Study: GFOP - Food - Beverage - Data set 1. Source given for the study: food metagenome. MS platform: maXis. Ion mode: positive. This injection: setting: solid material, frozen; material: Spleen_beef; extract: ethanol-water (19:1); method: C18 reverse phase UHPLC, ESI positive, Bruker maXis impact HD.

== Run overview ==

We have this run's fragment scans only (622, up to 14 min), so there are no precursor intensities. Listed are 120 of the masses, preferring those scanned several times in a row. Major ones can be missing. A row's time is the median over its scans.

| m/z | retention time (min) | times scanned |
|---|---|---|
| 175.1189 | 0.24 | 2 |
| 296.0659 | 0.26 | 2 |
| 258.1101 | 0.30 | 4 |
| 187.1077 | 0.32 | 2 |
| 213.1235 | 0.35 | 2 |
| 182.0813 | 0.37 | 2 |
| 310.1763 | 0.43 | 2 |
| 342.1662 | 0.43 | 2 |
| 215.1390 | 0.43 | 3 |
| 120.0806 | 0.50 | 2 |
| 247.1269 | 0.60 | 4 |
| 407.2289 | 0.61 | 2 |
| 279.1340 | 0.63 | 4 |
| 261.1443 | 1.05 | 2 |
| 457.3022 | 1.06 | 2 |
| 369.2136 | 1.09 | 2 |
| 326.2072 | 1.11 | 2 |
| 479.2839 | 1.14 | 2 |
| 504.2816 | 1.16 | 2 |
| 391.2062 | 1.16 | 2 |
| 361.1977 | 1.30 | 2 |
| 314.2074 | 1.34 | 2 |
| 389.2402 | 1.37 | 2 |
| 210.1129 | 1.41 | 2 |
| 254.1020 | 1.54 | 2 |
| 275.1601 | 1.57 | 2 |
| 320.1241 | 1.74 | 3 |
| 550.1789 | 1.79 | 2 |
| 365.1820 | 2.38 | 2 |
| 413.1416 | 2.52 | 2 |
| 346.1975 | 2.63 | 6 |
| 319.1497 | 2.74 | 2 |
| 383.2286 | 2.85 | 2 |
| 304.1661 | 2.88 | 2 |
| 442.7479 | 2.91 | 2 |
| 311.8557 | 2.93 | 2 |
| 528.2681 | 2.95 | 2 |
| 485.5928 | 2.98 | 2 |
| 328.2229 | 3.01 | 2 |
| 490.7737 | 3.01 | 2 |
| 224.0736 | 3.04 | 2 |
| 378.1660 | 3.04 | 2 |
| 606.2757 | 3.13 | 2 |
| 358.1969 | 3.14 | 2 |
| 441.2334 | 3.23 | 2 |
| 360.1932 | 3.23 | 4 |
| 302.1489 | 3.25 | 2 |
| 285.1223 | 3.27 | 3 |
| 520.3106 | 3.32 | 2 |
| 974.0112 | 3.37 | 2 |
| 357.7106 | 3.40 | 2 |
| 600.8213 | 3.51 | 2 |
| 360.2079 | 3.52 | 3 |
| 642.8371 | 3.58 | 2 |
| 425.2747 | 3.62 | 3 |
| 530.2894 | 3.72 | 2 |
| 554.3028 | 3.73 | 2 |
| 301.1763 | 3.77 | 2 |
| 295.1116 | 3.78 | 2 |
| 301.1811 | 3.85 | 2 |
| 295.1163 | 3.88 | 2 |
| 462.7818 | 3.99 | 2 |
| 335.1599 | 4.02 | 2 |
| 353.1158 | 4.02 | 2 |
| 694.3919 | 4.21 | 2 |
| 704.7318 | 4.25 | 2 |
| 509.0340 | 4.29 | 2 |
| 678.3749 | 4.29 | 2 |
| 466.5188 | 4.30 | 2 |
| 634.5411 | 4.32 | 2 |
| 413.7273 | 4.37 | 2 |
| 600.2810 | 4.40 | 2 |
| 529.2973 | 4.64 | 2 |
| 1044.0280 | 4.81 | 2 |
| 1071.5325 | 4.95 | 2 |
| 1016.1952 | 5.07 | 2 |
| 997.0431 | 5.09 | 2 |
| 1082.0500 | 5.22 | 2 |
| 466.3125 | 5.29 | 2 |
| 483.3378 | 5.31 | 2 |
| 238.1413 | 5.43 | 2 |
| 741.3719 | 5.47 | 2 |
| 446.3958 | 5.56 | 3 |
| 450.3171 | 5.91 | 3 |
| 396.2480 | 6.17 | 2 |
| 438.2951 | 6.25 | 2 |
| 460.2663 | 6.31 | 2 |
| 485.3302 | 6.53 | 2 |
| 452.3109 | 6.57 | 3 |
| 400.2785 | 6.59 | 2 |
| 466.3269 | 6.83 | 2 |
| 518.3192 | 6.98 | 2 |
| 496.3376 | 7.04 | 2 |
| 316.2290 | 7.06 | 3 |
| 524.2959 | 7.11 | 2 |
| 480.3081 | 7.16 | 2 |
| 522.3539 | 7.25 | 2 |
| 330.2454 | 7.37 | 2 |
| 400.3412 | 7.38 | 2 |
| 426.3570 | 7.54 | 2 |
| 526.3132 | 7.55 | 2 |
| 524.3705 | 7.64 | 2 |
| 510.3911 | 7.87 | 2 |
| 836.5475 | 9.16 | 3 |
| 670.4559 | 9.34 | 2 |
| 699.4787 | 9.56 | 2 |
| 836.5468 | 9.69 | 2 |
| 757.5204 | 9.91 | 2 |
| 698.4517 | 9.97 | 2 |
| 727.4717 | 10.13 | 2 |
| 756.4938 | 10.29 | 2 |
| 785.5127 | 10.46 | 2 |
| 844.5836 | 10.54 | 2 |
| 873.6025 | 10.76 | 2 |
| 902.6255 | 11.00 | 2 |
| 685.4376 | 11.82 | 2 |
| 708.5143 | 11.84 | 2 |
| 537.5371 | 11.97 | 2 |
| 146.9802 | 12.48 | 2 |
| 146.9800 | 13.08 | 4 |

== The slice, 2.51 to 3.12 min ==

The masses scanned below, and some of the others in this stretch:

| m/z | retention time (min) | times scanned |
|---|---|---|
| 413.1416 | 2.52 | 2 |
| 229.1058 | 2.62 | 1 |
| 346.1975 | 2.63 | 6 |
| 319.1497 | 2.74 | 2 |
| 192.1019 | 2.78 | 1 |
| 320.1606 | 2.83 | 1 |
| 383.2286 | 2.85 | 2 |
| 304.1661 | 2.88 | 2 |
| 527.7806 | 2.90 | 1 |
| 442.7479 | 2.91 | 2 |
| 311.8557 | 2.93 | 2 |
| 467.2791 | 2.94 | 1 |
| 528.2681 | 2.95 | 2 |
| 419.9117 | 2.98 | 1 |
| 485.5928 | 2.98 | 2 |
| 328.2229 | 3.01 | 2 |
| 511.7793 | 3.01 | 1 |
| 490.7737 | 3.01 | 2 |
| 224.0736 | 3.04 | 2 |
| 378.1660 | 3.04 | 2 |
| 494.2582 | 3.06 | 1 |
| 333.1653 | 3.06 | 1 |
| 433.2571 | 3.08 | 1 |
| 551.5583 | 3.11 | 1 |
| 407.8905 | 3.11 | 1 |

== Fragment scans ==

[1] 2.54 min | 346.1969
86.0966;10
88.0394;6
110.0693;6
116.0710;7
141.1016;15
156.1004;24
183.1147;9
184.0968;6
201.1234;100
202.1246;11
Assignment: Ion C15H28N3O6+, likely [M+H]+ of C15H27N3O6; structure open.
Ranked candidates for C15H27N3O6 [M+H]+: Asp-Ile-Val, CCC(C)C(NC(=O)C(N)CC(=O)O)C(=O)NC(C(=O)O)C(C)C, p=15%; Asp-Leu-Val, CC(C)CC(NC(=O)C(N)CC(=O)O)C(=O)NC(C(=O)O)C(C)C, p=12%; other, p=73%

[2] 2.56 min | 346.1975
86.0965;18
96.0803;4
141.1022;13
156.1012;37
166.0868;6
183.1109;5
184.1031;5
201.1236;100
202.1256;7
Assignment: Ion C15H28N3O6+, likely [M+H]+ of C15H27N3O6; structure open.
Ranked candidates for C15H27N3O6 [M+H]+: Asp-Ile-Val, CCC(C)C(NC(=O)C(N)CC(=O)O)C(=O)NC(C(=O)O)C(C)C, p=15%; Asp-Leu-Val, CC(C)CC(NC(=O)C(N)CC(=O)O)C(=O)NC(C(=O)O)C(C)C, p=12%; other, p=73%

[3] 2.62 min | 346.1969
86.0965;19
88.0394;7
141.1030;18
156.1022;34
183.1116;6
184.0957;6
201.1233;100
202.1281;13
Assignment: Ion C15H28N3O6+, likely [M+H]+ of C15H27N3O6; structure open.
Ranked candidates for C15H27N3O6 [M+H]+: Asp-Ile-Val, CCC(C)C(NC(=O)C(N)CC(=O)O)C(=O)NC(C(=O)O)C(C)C, p=15%; Asp-Leu-Val, CC(C)CC(NC(=O)C(N)CC(=O)O)C(=O)NC(C(=O)O)C(C)C, p=12%; other, p=73%

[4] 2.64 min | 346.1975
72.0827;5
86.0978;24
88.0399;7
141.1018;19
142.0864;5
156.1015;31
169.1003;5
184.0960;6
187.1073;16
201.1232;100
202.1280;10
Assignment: Tentatively Asp-Leu-Val, CC(C)CC(NC(=O)C(N)CC(=O)O)C(=O)NC(C(=O)O)C(C)C or a related isomer (C15H27N3O6, [M+H]+).
Ranked candidates for C15H27N3O6 [M+H]+: Asp-Leu-Val, CC(C)CC(NC(=O)C(N)CC(=O)O)C(=O)NC(C(=O)O)C(C)C, p=8%; Asp-Ile-Val, CCC(C)C(NC(=O)C(N)CC(=O)O)C(=O)NC(C(=O)O)C(C)C, p=7%; other, p=85%

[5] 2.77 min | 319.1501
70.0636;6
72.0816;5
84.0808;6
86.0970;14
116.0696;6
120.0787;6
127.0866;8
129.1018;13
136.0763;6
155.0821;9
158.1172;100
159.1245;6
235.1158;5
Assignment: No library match. Formula candidates: C13H23N2O7+, score 0.44. Fragments with one fitting formula: 116.0696 C5H10NO2+, 86.0970 C5H12N+, 84.0808 C5H10N+, 70.0636 C4H8N+.

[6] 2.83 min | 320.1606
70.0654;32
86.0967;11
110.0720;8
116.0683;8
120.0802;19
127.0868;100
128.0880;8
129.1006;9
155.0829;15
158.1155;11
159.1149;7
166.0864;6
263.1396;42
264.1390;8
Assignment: Likely Gly-Pro-Phe, NCC(=O)N1CCCC1C(=O)NC(Cc1ccccc1)C(=O)O or a close isomer (C16H21N3O4, [M+H]+). Likely class: Polypeptides.

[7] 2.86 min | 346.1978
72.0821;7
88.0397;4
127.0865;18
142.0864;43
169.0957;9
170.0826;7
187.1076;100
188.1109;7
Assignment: Tentatively Asp-Val-Leu, CC(C)CC(NC(=O)C(NC(=O)C(N)CC(=O)O)C(C)C)C(=O)O or a related isomer (C15H27N3O6, [M+H]+). Likely class: Polypeptides.
Ranked candidates for C15H27N3O6 [M+H]+: Asp-Val-Leu, CC(C)CC(NC(=O)C(NC(=O)C(N)CC(=O)O)C(C)C)C(=O)O, p=18%; Asp-Val-Ile, CCC(C)C(NC(=O)C(NC(=O)C(N)CC(=O)O)C(C)C)C(=O)O, p=8%; other, p=74%

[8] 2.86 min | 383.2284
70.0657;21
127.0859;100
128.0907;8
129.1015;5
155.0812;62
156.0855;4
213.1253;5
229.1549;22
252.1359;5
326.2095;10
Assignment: Ion C18H31N4O5+, likely [M+H]+ of C18H30N4O5; structure open. Likely class: Polypeptides.
Ranked candidates for C18H30N4O5 [M+H]+: CC(C)CC(NC(=O)C1CCCN1C(=O)C1CCCN1C(=O)CN)C(=O)O (in silico), p=10%; CCC(C)C(NC(=O)C1CCCN1C(=O)C1CCCN1C(=O)CN)C(=O)O (in silico), p=6%; other, p=84%

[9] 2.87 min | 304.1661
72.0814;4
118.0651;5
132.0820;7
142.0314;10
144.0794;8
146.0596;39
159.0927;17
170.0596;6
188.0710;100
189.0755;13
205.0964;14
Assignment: Tentatively Val-trp, CC(C)C(N)C(=O)NC(Cc1c[nH]c2ccccc12)C(=O)O or a related isomer (C16H21N3O3, [M+H]+). Likely class: Carboxylic acids and derivatives.

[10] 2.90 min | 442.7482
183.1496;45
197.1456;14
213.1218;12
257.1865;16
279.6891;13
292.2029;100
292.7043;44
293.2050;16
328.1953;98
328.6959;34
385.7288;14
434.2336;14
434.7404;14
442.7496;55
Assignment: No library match. Formula: undetermined.

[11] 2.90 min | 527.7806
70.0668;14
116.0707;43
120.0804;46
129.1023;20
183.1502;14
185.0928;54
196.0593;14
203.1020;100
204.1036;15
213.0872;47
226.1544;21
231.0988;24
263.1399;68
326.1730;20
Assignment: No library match. Formula: undetermined. Fragments with one fitting formula: 116.0707 C5H10NO2+.

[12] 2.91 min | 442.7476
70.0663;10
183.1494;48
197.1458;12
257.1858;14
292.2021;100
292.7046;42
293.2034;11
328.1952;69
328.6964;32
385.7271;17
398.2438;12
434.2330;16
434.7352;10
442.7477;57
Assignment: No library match. Formula: undetermined. Fragments with one fitting formula: 70.0663 C4H8N+.

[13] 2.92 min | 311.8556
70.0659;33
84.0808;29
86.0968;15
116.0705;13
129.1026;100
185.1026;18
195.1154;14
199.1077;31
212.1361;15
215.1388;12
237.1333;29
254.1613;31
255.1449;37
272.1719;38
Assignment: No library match. Formula: undetermined. Fragments with one fitting formula: 86.0968 C5H12N+, 84.0808 C5H10N+, 70.0659 C4H8N+. Commonly read as 84.0808 (lysine or pipecolate immonium), 70.0659 (proline immonium), though other structures fit.

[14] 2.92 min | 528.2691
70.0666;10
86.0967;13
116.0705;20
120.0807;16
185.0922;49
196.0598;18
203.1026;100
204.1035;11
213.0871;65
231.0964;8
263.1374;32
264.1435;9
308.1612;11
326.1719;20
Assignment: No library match. Formula: undetermined. Fragments with one fitting formula: 120.0807 C8H10N+, 116.0705 C5H10NO2+, 86.0967 C5H12N+. Commonly read as 120.0807 (phenylalanine immonium), though other structures fit.

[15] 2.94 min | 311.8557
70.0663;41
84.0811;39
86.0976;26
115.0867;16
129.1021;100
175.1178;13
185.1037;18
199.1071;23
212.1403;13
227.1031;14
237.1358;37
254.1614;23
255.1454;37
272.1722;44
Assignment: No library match. Formula: undetermined. Fragments with one fitting formula: 86.0976 C5H12N+, 84.0811 C5H10N+, 70.0663 C4H8N+. Commonly read as 86.0976 (leucine or isoleucine immonium), 84.0811 (lysine or pipecolate immonium), 70.0663 (proline immonium), though other structures fit.

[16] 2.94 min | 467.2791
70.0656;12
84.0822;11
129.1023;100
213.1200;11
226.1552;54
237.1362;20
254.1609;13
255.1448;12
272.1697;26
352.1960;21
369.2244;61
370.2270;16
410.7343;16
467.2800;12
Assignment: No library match. Formula: undetermined. Fragments with one fitting formula: 70.0656 C4H8N+.

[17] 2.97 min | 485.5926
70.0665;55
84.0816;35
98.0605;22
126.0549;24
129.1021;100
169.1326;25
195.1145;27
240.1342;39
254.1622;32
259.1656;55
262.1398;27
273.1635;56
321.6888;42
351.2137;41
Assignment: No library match. Formula: undetermined. Fragments with one fitting formula: 84.0816 C5H10N+, 70.0665 C4H8N+. Commonly read as 84.0816 (lysine or pipecolate immonium), 70.0665 (proline immonium), though other structures fit.

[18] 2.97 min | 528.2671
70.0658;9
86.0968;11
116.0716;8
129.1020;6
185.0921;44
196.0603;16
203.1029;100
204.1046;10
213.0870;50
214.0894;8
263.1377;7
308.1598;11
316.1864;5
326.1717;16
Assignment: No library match. Formula: undetermined. Fragments with one fitting formula: 116.0716 C5H10NO2+, 86.0968 C5H12N+, 70.0658 C4H8N+.

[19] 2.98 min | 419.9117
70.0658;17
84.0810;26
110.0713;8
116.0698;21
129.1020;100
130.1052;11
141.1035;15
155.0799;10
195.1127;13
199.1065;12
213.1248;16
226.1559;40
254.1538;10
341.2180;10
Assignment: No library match. Formula: undetermined. Fragments with one fitting formula: 141.1035 C7H13N2O+, 116.0698 C5H10NO2+, 84.0810 C5H10N+, 70.0658 C4H8N+. Commonly read as 84.0810 (lysine or pipecolate immonium), 70.0658 (proline immonium), though other structures fit.

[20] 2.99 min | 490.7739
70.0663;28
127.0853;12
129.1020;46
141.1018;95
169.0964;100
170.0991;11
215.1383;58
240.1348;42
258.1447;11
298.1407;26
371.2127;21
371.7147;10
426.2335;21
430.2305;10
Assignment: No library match. Formula: undetermined. Fragments with one fitting formula: 70.0663 C4H8N+. Commonly read as 70.0663 (proline immonium), though other structures fit.

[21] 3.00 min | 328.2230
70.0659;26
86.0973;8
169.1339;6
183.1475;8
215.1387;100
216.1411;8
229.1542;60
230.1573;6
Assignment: Tentatively CCC(C)C(NC(=O)C1CCCN1C(=O)C(N)C(C)C)C(=O)O or a related isomer (C16H29N3O4, [M+H]+).
Ranked candidates for C16H29N3O4 [M+H]+: CCC(C)C(NC(=O)C1CCCN1C(=O)C(N)C(C)C)C(=O)O, p=32%; Diprotin B, CC(C)CC(NC(=O)C1CCCN1C(=O)C(N)C(C)C)C(=O)O, p=21%; Ile-Pro-Val, CCC(C)C(N)C(=O)N1CCCC1C(=O)NC(C(=O)O)C(C)C, p=4%; other, p=43%

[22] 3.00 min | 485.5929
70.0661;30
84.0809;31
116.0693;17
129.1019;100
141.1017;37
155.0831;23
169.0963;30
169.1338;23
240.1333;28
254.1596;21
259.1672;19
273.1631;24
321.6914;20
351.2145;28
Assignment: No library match. Formula: undetermined. Fragments with one fitting formula: 116.0693 C5H10NO2+, 84.0809 C5H10N+, 70.0661 C4H8N+. Commonly read as 84.0809 (lysine or pipecolate immonium), 70.0661 (proline immonium), though other structures fit.

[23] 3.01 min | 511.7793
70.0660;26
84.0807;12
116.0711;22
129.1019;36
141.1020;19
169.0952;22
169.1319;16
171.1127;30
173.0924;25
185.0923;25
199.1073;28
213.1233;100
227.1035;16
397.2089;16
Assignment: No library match. Formula: undetermined. Fragments with one fitting formula: 116.0711 C5H10NO2+, 84.0807 C5H10N+, 70.0660 C4H8N+. Commonly read as 70.0660 (proline immonium), though other structures fit.

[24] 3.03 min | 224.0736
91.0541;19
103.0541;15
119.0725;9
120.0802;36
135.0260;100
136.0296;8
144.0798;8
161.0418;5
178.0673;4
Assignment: Tentatively 2-benzyl-1,3-thiazolidine-4-carboxylic acid, O=C(O)C1CSC(Cc2ccccc2)N1 (C11H13NO2S, [M+H]+). Likely class: Carboxylic acids and derivatives.
Ranked candidates for C11H13NO2S [M+H]+: 2-benzyl-1,3-thiazolidine-4-carboxylic acid, O=C(O)C1CSC(Cc2ccccc2)N1, p=66%; 2-(4-methylphenyl)-1,3-thiazolidine-4-carboxylic acid, Cc1ccc(C2NC(C(=O)O)CS2)cc1, p=4%; other, p=30%

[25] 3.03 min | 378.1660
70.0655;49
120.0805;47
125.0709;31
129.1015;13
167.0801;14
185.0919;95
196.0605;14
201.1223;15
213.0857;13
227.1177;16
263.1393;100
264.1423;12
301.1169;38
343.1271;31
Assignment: Tentatively Asp-Pro-Phe, NC(CC(=O)O)C(=O)N1CCCC1C(=O)NC(Cc1ccccc1)C(=O)O or a related isomer (C18H23N3O6, [M+H]+). Likely class: Polypeptides.

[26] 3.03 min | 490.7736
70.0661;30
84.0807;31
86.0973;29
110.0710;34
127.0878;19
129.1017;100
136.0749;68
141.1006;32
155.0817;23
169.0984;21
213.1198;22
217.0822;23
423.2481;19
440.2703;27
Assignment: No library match. Formula: undetermined. Fragments with one fitting formula: 127.0878 C6H11N2O+, 86.0973 C5H12N+, 84.0807 C5H10N+, 70.0661 C4H8N+. Commonly read as 86.0973 (leucine or isoleucine immonium), 84.0807 (lysine or pipecolate immonium), 70.0661 (proline immonium), though other structures fit.

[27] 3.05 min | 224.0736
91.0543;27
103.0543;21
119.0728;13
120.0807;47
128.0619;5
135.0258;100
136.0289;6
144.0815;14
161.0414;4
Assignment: Ion C11H14NO2S+, likely [M+H]+ of C11H13NO2S; structure open. Likely class: Carboxylic acids and derivatives.
Ranked candidates for C11H13NO2S [M+H]+: 2-benzyl-1,3-thiazolidine-4-carboxylic acid, O=C(O)C1CSC(Cc2ccccc2)N1, p=48%; O=C(O)C(CS)N=CCc1ccccc1 (in silico), p=4%; other, p=48%

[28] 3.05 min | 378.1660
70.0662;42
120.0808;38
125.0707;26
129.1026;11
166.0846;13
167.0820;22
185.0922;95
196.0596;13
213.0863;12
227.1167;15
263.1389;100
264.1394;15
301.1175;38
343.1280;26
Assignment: Tentatively Asp-Pro-Phe, NC(CC(=O)O)C(=O)N1CCCC1C(=O)NC(Cc1ccccc1)C(=O)O or a related isomer (C18H23N3O6, [M+H]+). Likely class: Polypeptides.

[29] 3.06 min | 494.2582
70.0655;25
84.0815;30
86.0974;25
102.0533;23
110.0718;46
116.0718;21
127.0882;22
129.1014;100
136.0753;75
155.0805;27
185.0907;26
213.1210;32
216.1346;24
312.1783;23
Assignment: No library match. Formula: undetermined. Fragments with one fitting formula: 116.0718 C5H10NO2+, 102.0533 C4H8NO2+, 86.0974 C5H12N+, 84.0815 C5H10N+, 70.0655 C4H8N+. Commonly read as 86.0974 (leucine or isoleucine immonium), 84.0815 (lysine or pipecolate immonium), 70.0655 (proline immonium), though other structures fit.

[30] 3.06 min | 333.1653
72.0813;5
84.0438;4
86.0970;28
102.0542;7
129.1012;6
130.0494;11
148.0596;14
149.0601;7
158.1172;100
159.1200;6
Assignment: Ion C14H25N2O7+, likely [M+H]+ of C14H24N2O7; structure open. Likely class: Polypeptides.
Ranked candidates for C14H24N2O7 [M+H]+: CCC(C)C(NC(=O)C(C)O)C(=O)NC(CCC(=O)O)C(=O)O (in silico), p=20%; other, p=80%

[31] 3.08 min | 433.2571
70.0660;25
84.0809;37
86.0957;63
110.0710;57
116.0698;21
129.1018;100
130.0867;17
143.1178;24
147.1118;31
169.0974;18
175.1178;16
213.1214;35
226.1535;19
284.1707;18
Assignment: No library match. Formula: undetermined. Fragments with one fitting formula: 116.0698 C5H10NO2+, 86.0957 C5H12N+, 84.0809 C5H10N+, 70.0660 C4H8N+. Commonly read as 86.0957 (leucine or isoleucine immonium), 84.0809 (lysine or pipecolate immonium), 70.0660 (proline immonium), though other structures fit.

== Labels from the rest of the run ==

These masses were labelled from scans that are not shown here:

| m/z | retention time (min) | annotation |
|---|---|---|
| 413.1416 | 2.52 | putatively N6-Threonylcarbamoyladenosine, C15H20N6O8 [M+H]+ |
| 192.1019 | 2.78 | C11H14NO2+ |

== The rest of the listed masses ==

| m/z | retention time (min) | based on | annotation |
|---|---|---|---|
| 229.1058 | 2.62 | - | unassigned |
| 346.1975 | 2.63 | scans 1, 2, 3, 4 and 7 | tentatively Asp-Leu-Val or an isomer, C15H27N3O6 [M+H]+ |
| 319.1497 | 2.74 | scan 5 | unassigned |
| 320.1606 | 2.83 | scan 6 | likely Gly-Pro-Phe or an isomer, C16H21N3O4 [M+H]+ |
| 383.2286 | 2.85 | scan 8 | probably C18H30N4O5 [M+H]+ |
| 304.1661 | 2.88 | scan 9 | tentatively Val-trp or an isomer, C16H21N3O3 [M+H]+ |
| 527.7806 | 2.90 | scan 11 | unassigned |
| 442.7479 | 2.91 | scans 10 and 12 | unassigned |
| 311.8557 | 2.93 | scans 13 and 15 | unassigned |
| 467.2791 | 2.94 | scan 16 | unassigned |
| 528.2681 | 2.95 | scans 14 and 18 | unassigned |
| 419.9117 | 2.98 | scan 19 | unassigned |
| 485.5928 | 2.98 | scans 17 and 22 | unassigned |
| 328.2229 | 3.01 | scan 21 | tentatively CCC(C)C(NC(=O)C1CCCN1C(=O)C(N)C(C)C)C(=O)O or an isomer, C16H29N3O4 [M+H]+ |
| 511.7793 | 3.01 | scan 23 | unassigned |
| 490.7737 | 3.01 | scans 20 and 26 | unassigned |
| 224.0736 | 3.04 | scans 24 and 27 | tentatively 2-benzyl-1,3-thiazolidine-4-carboxylic acid, C11H13NO2S [M+H]+ |
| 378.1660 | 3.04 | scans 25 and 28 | tentatively Asp-Pro-Phe or an isomer, C18H23N3O6 [M+H]+ |
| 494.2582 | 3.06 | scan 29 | unassigned |
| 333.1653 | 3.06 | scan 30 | probably C14H24N2O7 [M+H]+ |
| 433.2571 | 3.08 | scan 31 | unassigned |
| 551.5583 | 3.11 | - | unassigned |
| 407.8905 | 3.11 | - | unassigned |